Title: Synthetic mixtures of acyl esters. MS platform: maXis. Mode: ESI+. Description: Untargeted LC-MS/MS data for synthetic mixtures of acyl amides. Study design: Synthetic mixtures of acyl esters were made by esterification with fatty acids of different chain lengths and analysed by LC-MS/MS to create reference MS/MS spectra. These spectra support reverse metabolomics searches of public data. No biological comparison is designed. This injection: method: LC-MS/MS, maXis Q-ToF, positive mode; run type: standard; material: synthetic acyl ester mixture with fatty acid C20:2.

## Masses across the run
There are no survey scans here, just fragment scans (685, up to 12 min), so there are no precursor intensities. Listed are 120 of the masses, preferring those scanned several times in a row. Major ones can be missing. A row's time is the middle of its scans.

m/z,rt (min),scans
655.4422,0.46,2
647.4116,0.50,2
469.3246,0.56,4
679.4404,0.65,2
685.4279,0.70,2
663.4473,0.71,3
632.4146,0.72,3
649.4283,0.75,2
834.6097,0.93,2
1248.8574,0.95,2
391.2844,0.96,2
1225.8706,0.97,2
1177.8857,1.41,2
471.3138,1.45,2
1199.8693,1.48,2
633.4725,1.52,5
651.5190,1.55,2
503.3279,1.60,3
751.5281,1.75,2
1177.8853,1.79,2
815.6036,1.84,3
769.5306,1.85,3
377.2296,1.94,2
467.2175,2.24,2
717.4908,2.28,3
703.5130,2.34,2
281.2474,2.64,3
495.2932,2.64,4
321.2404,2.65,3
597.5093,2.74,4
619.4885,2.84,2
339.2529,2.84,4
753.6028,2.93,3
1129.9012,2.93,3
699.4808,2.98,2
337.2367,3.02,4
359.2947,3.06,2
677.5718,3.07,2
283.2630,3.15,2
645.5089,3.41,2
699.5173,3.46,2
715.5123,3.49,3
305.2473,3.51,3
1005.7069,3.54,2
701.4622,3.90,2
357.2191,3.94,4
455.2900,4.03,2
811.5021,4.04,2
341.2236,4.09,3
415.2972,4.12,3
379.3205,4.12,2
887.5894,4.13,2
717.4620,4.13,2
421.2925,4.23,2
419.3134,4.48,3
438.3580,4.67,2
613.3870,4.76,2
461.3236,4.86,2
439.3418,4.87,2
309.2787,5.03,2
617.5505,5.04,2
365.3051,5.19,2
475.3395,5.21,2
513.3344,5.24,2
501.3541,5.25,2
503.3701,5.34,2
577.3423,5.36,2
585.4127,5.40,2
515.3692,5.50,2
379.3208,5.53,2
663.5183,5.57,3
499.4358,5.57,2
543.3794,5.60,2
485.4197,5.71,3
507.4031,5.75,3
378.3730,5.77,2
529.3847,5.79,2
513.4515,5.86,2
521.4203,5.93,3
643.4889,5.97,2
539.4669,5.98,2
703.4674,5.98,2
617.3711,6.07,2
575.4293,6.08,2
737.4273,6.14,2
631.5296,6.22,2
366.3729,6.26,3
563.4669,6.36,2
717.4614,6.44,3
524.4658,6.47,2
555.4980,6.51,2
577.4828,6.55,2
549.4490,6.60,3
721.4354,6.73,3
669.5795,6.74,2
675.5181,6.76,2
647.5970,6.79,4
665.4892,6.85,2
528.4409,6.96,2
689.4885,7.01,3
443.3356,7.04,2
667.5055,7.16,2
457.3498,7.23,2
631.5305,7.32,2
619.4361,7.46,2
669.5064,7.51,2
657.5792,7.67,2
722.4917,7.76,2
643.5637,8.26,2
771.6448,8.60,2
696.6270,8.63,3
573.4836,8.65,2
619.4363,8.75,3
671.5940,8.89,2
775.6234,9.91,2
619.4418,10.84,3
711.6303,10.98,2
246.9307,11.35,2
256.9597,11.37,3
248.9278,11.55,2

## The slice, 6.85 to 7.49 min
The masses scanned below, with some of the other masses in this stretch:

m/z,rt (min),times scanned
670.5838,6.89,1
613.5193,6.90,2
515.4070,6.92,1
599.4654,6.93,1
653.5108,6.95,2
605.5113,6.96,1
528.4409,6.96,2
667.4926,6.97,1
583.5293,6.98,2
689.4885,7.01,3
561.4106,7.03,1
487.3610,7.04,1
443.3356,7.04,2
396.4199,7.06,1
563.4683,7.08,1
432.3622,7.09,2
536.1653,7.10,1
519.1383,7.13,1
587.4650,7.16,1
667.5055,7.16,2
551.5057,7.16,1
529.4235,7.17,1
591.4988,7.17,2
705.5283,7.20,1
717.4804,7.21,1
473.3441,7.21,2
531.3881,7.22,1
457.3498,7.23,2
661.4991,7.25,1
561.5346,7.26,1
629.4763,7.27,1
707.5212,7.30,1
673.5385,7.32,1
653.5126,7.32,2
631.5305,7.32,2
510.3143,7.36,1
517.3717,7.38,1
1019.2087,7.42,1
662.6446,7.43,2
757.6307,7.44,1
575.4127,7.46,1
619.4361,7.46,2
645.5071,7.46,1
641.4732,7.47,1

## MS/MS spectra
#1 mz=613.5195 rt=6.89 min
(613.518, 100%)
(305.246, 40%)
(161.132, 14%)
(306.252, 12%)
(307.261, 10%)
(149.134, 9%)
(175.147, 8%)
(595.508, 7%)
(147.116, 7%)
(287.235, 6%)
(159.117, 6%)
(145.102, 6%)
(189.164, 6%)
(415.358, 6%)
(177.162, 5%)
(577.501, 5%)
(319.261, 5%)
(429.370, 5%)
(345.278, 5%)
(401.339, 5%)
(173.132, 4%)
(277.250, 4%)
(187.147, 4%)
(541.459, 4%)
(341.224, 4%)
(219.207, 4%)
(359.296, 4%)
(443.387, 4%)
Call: Composition C40H69O4+; not identified further. Estimated probability 0.99.
Peak formulas, by exact mass: m/z 145.102 C11H13+; m/z 147.116 C11H15+; m/z 159.117 C12H15+; m/z 173.132 C13H17+; m/z 287.235 C20H31O+; m/z 307.261 C20H35O2+; m/z 319.261 C21H35O2+; m/z 345.278 C23H37O2+; m/z 401.339 C27H45O2+; m/z 415.358 C28H47O2+ loss of C12H22O2; m/z 429.370 C29H49O2+ loss of C11H20O2; m/z 443.387 C30H51O2+ loss of C10H18O2; m/z 541.459 C36H61O3+ loss of C4H8O; m/z 595.508 C40H67O3+ loss of H2O; m/z 613.518 C40H69O4+ precursor

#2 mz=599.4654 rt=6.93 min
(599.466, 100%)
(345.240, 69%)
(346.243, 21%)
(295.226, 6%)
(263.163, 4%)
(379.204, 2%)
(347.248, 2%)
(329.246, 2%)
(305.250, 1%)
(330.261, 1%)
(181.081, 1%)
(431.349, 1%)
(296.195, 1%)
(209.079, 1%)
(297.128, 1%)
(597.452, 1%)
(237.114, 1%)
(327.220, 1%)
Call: Best ion formula, uncertain: C36H64NaO5+. Another ion of the same compound would help confirm this. Estimated probability 0.61.
Peak formulas, by exact mass: m/z 263.163 C16H23O3+; m/z 295.226 C18H31O3+; m/z 599.466 C36H64NaO5+ precursor

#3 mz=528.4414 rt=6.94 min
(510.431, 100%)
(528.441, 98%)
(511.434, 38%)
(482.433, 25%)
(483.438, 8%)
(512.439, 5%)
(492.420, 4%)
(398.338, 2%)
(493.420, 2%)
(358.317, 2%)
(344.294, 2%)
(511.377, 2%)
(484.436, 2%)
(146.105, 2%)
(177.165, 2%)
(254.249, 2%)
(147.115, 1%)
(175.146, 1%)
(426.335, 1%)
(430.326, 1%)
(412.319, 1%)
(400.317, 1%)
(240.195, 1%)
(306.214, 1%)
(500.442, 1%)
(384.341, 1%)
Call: Likely formula C34H57NO3 ([M+H]+, ion C34H58NO3+). Estimated probability 0.72.
Peak formulas, by exact mass: m/z 482.433 C33H56NO+ loss of CH2O2; m/z 510.431 C34H56NO2+ loss of H2O; m/z 528.441 C34H58NO3+ precursor

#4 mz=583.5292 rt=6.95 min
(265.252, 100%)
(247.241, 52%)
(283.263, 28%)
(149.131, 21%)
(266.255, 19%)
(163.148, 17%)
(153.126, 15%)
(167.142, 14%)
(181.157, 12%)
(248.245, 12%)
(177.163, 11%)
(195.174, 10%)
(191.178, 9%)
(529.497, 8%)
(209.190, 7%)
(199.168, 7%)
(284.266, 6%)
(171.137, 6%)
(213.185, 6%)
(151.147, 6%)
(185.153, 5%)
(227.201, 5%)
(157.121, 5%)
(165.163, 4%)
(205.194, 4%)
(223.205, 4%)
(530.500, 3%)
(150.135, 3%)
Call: [M+H]+ of C36H70O5; a weak lead is 12-(12-hydroxyoctadecanoyloxy)octadecanoic acid, CCCCCCC(O)CCCCCCCCCCC(=O)OC(CCCCCC)CCCCCCCCCCC(=O)O or something close to it. Estimated probability 0.52.
Peak formulas, by exact mass: m/z 151.147 C11H19+; m/z 153.126 C10H17O+; m/z 157.121 C9H17O2+; m/z 165.163 C12H21+; m/z 167.142 C11H19O+; m/z 171.137 C10H19O2+; m/z 177.163 C13H21+; m/z 181.157 C12H21O+; m/z 185.153 C11H21O2+; m/z 191.178 C14H23+; m/z 195.174 C13H23O+; m/z 199.168 C12H23O2+; m/z 209.190 C14H25O+; m/z 213.185 C13H25O2+; m/z 227.201 C14H27O2+; m/z 247.241 C18H31+; m/z 265.252 C18H33O+; m/z 283.263 C18H35O2+; m/z 529.497 C36H65O2+ loss of 3 H2O
Structure candidates for C36H70O5 [M+H]+, most likely first: 12-(12-hydroxyoctadecanoyloxy)octadecanoic acid, CCCCCCC(O)CCCCCCCCCCC(=O)OC(CCCCCC)CCCCCCCCCCC(=O)O 23%; 12-(7-hydroxyoctadecanoyloxy)octadecanoic acid, CCCCCCCCCCCC(O)CCCCCC(=O)OC(CCCCCC)CCCCCCCCCCC(=O)O 8%; 2-(12-hydroxyoctadecanoyloxy)octadecanoic acid, CCCCCCCCCCCCCCCCC(OC(=O)CCCCCCCCCCC(O)CCCCCC)C(=O)O 8%; 2-(18-hydroxyoctadecanoyloxy)octadecanoic acid, CCCCCCCCCCCCCCCCC(OC(=O)CCCCCCCCCCCCCCCCCO)C(=O)O 4%; something else 57%

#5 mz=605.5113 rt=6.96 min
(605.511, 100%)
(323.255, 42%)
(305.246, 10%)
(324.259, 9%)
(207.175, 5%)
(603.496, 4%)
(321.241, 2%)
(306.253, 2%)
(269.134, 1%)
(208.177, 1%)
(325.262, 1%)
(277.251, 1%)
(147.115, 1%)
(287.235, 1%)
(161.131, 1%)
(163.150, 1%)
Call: Appears at about the same time as scan 4, and together they fit one molecule, C36H70O5, as [M+H]+ there and [M+Na]+ here. [M+Na]+ of C36H70O5; a weak lead is 12-(12-hydroxyoctadecanoyloxy)octadecanoic acid, CCCCCCC(O)CCCCCCCCCCC(=O)OC(CCCCCC)CCCCCCCCCCC(=O)O or something close to it. Estimated probability 0.51. Likely class: Fatty Acyls. Another ion of the same compound would help confirm this.
Peak formulas, by exact mass: m/z 207.175 C14H23O+; m/z 323.255 C18H36NaO3+; m/z 605.511 C36H70NaO5+ precursor

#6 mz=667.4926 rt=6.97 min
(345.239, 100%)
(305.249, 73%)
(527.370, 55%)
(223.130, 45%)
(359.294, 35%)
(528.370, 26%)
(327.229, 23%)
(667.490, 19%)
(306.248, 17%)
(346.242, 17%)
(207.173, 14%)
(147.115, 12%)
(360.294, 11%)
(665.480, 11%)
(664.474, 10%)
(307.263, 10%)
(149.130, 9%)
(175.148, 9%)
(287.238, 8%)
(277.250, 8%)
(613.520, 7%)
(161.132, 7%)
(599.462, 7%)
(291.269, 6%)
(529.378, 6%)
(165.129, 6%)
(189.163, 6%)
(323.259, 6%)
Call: No confident formula. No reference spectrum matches.

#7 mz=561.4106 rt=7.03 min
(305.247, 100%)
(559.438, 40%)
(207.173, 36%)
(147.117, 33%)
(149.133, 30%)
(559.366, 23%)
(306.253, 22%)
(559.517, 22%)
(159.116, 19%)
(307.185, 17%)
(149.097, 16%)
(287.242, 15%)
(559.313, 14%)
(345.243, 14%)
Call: Low-mass fragments fit 147.117 C11H15+. No confident formula. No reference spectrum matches.

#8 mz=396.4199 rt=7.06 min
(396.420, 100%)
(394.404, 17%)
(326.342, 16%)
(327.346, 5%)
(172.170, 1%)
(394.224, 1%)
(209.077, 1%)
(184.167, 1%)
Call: Composition C26H54NO+; not identified further.

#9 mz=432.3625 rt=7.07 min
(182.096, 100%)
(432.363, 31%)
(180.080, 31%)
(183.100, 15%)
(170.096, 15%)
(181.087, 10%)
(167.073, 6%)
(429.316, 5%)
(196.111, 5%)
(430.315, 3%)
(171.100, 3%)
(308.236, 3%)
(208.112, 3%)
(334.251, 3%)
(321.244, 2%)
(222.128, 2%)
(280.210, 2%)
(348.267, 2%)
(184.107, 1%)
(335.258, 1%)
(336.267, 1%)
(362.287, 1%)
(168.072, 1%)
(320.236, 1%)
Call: Tentative formulas, best first: C31H46N+, score 0.81. The first would be C31H45N as [M+H]+. Assuming C31H46N+: assigned ions: 196.111 C14H14N+, 182.096 C13H12N+, 180.080 C13H10N+, 170.096 C12H12N+. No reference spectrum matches.

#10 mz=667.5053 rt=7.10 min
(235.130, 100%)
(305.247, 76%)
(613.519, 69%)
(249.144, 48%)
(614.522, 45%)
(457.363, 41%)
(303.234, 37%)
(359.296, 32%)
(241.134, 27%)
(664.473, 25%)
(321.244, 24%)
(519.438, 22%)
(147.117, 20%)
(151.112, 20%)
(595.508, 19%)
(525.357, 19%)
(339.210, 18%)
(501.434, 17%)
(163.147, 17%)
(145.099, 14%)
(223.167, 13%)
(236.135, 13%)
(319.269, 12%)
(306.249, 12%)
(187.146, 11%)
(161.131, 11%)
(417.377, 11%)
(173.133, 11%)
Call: Low-mass fragments fit 151.112 C10H15O+, 147.117 C11H15+. No confident formula. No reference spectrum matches.

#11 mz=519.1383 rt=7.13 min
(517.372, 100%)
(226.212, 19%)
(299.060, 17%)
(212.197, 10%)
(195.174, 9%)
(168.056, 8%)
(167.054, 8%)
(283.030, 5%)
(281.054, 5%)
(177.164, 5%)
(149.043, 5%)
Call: Likely siloxane background ion. A better scan would help confirm this. Estimated probability 0.93.

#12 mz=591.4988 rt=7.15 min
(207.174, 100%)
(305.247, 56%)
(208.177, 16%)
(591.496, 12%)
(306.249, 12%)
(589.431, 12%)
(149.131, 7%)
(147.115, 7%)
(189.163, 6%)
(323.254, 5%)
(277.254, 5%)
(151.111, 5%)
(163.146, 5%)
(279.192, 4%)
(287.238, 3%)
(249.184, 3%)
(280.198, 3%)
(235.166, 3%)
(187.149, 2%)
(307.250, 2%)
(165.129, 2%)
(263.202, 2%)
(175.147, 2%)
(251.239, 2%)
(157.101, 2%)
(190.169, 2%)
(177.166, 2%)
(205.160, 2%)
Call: Best ion formula, uncertain: C37H67O5+. Estimated probability 0.81.
Peak formulas, by exact mass: m/z 151.111 C10H15O+; m/z 189.163 C14H21+; m/z 207.174 C14H23O+; m/z 591.496 C37H67O5+ precursor

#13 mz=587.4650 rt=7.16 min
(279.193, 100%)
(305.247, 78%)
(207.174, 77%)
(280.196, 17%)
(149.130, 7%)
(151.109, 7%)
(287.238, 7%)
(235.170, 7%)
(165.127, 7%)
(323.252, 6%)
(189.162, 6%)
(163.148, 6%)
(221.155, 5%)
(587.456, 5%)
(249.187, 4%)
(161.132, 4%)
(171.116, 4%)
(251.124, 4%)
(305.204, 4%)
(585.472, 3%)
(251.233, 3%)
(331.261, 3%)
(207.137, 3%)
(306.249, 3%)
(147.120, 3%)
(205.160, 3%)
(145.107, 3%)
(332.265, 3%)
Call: Best ion formula, uncertain: C35H64NaO5+. Estimated probability 0.53.
Peak formulas, by exact mass: m/z 151.109 C8H16NaO+; m/z 165.127 C11H17O+; m/z 207.174 C14H23O+; m/z 279.193 C15H28NaO3+

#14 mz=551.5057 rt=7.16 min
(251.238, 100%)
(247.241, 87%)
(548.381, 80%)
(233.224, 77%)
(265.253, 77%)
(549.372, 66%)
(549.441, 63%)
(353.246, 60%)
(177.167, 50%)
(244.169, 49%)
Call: Best ion formula, uncertain: C35H67O4+. A better scan would help confirm this.

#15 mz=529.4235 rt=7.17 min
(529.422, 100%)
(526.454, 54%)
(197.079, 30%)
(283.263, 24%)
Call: Best ion formula, uncertain: C34H57O4+. A better scan would help confirm this.

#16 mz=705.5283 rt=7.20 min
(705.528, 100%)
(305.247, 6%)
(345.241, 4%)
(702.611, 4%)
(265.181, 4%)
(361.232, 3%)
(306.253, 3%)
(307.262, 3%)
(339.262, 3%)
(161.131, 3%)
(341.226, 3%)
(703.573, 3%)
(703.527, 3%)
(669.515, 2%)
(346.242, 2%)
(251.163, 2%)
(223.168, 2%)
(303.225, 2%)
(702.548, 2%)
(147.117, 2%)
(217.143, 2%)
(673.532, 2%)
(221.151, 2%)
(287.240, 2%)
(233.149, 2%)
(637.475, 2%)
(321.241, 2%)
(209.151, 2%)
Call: Low-mass fragments fit 147.117 C11H15+. No confident formula. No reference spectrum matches.

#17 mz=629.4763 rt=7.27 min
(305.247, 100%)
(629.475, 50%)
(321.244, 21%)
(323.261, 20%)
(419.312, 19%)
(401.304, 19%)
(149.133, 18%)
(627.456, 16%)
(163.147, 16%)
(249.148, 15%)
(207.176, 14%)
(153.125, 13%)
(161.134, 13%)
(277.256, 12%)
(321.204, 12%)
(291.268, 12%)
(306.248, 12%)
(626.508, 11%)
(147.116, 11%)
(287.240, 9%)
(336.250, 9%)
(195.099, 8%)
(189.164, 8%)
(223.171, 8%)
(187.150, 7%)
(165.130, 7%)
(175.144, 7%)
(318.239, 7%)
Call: Low-mass fragments fit 147.116 C11H15+. No confident formula. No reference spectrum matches.

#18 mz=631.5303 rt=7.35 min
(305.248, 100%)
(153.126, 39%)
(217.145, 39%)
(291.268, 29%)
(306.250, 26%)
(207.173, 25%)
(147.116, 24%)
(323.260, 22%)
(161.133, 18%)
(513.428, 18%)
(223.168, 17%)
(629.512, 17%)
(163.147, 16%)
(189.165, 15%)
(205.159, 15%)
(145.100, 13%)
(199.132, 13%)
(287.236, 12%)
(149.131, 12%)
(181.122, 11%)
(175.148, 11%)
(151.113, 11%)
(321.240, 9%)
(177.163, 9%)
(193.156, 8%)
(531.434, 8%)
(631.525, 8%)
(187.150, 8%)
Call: Best ion formula, uncertain: C40H71O5+.
Peak formulas, by exact mass: m/z 145.100 C11H13+; m/z 147.116 C11H15+; m/z 153.126 C10H17O+; m/z 175.148 C13H19+; m/z 177.163 C13H21+; m/z 181.122 C11H17O2+; m/z 199.132 C11H19O3+; m/z 205.159 C14H21O+; m/z 207.173 C14H23O+; m/z 223.168 C14H23O2+; m/z 287.236 C20H31O+; m/z 291.268 C20H35O+; m/z 513.428 C34H57O3+ loss of C6H14O2; m/z 631.525 C40H71O5+ precursor

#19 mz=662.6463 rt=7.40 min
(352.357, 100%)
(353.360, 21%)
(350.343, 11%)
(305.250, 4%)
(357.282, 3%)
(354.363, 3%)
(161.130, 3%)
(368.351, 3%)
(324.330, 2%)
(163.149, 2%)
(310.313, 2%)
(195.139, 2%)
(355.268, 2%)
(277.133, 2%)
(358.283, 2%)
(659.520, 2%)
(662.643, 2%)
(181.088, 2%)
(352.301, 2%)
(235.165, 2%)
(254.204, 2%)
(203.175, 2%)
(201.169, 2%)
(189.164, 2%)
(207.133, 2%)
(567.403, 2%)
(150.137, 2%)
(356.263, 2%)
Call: Tentative formulas, best first: C43H84NO3+, score 0.36. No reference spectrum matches.

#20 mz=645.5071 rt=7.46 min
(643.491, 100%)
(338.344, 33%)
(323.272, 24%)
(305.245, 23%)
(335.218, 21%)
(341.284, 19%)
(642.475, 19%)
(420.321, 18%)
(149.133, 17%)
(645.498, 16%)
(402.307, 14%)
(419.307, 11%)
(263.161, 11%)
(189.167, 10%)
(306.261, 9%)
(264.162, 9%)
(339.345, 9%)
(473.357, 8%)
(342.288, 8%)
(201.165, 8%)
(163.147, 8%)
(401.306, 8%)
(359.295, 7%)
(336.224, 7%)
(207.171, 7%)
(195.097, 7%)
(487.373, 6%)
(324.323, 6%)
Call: Best ion formula, uncertain: C38H70NaO6+. A better scan would help confirm this.

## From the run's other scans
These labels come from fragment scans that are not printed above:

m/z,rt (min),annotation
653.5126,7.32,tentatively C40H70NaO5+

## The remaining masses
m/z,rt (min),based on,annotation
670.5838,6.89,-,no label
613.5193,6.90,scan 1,C40H69O4+
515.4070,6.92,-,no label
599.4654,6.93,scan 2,tentatively C36H64NaO5+
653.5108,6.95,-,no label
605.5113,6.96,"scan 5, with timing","probably [M+Na]+ of the molecule that gives 583.5293 (C36H70O5), usually a lab contaminant"
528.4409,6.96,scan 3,probably C34H57NO3 [M+H]+
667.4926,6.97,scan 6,no label
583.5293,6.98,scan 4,"tentatively 12-(12-hydroxyoctadecanoyloxy)octadecanoic acid or an isomer, C36H70O5 [M+H]+, usually a lab contaminant"
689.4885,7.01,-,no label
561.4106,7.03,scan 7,no label
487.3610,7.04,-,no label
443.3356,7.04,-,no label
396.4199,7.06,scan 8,probably C26H54NO+
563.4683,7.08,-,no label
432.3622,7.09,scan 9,no label
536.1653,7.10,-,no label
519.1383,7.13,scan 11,probably a siloxane background ion
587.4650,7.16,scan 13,tentatively C35H64NaO5+
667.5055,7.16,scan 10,no label
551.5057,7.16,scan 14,tentatively C35H67O4+
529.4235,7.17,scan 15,tentatively C34H57O4+
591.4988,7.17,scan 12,tentatively C37H67O5+
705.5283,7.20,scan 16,no label
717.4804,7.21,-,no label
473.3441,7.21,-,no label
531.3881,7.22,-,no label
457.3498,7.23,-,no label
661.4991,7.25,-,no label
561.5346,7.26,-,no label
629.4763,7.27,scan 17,no label
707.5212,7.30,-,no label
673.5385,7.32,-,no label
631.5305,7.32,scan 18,tentatively C40H71O5+
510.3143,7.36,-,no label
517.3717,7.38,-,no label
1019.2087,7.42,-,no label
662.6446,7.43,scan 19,no label
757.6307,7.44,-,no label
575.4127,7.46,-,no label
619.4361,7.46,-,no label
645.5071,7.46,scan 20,tentatively C38H70NaO6+
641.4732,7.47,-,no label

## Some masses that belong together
- At 6.98 min, 2 masses probably come from one molecule, tentatively 12-(12-hydroxyoctadecanoyloxy)octadecanoic acid or an isomer (C36H70O5), usually a lab contaminant: 583.5293 [M+H]+ and 605.5113 [M+Na]+.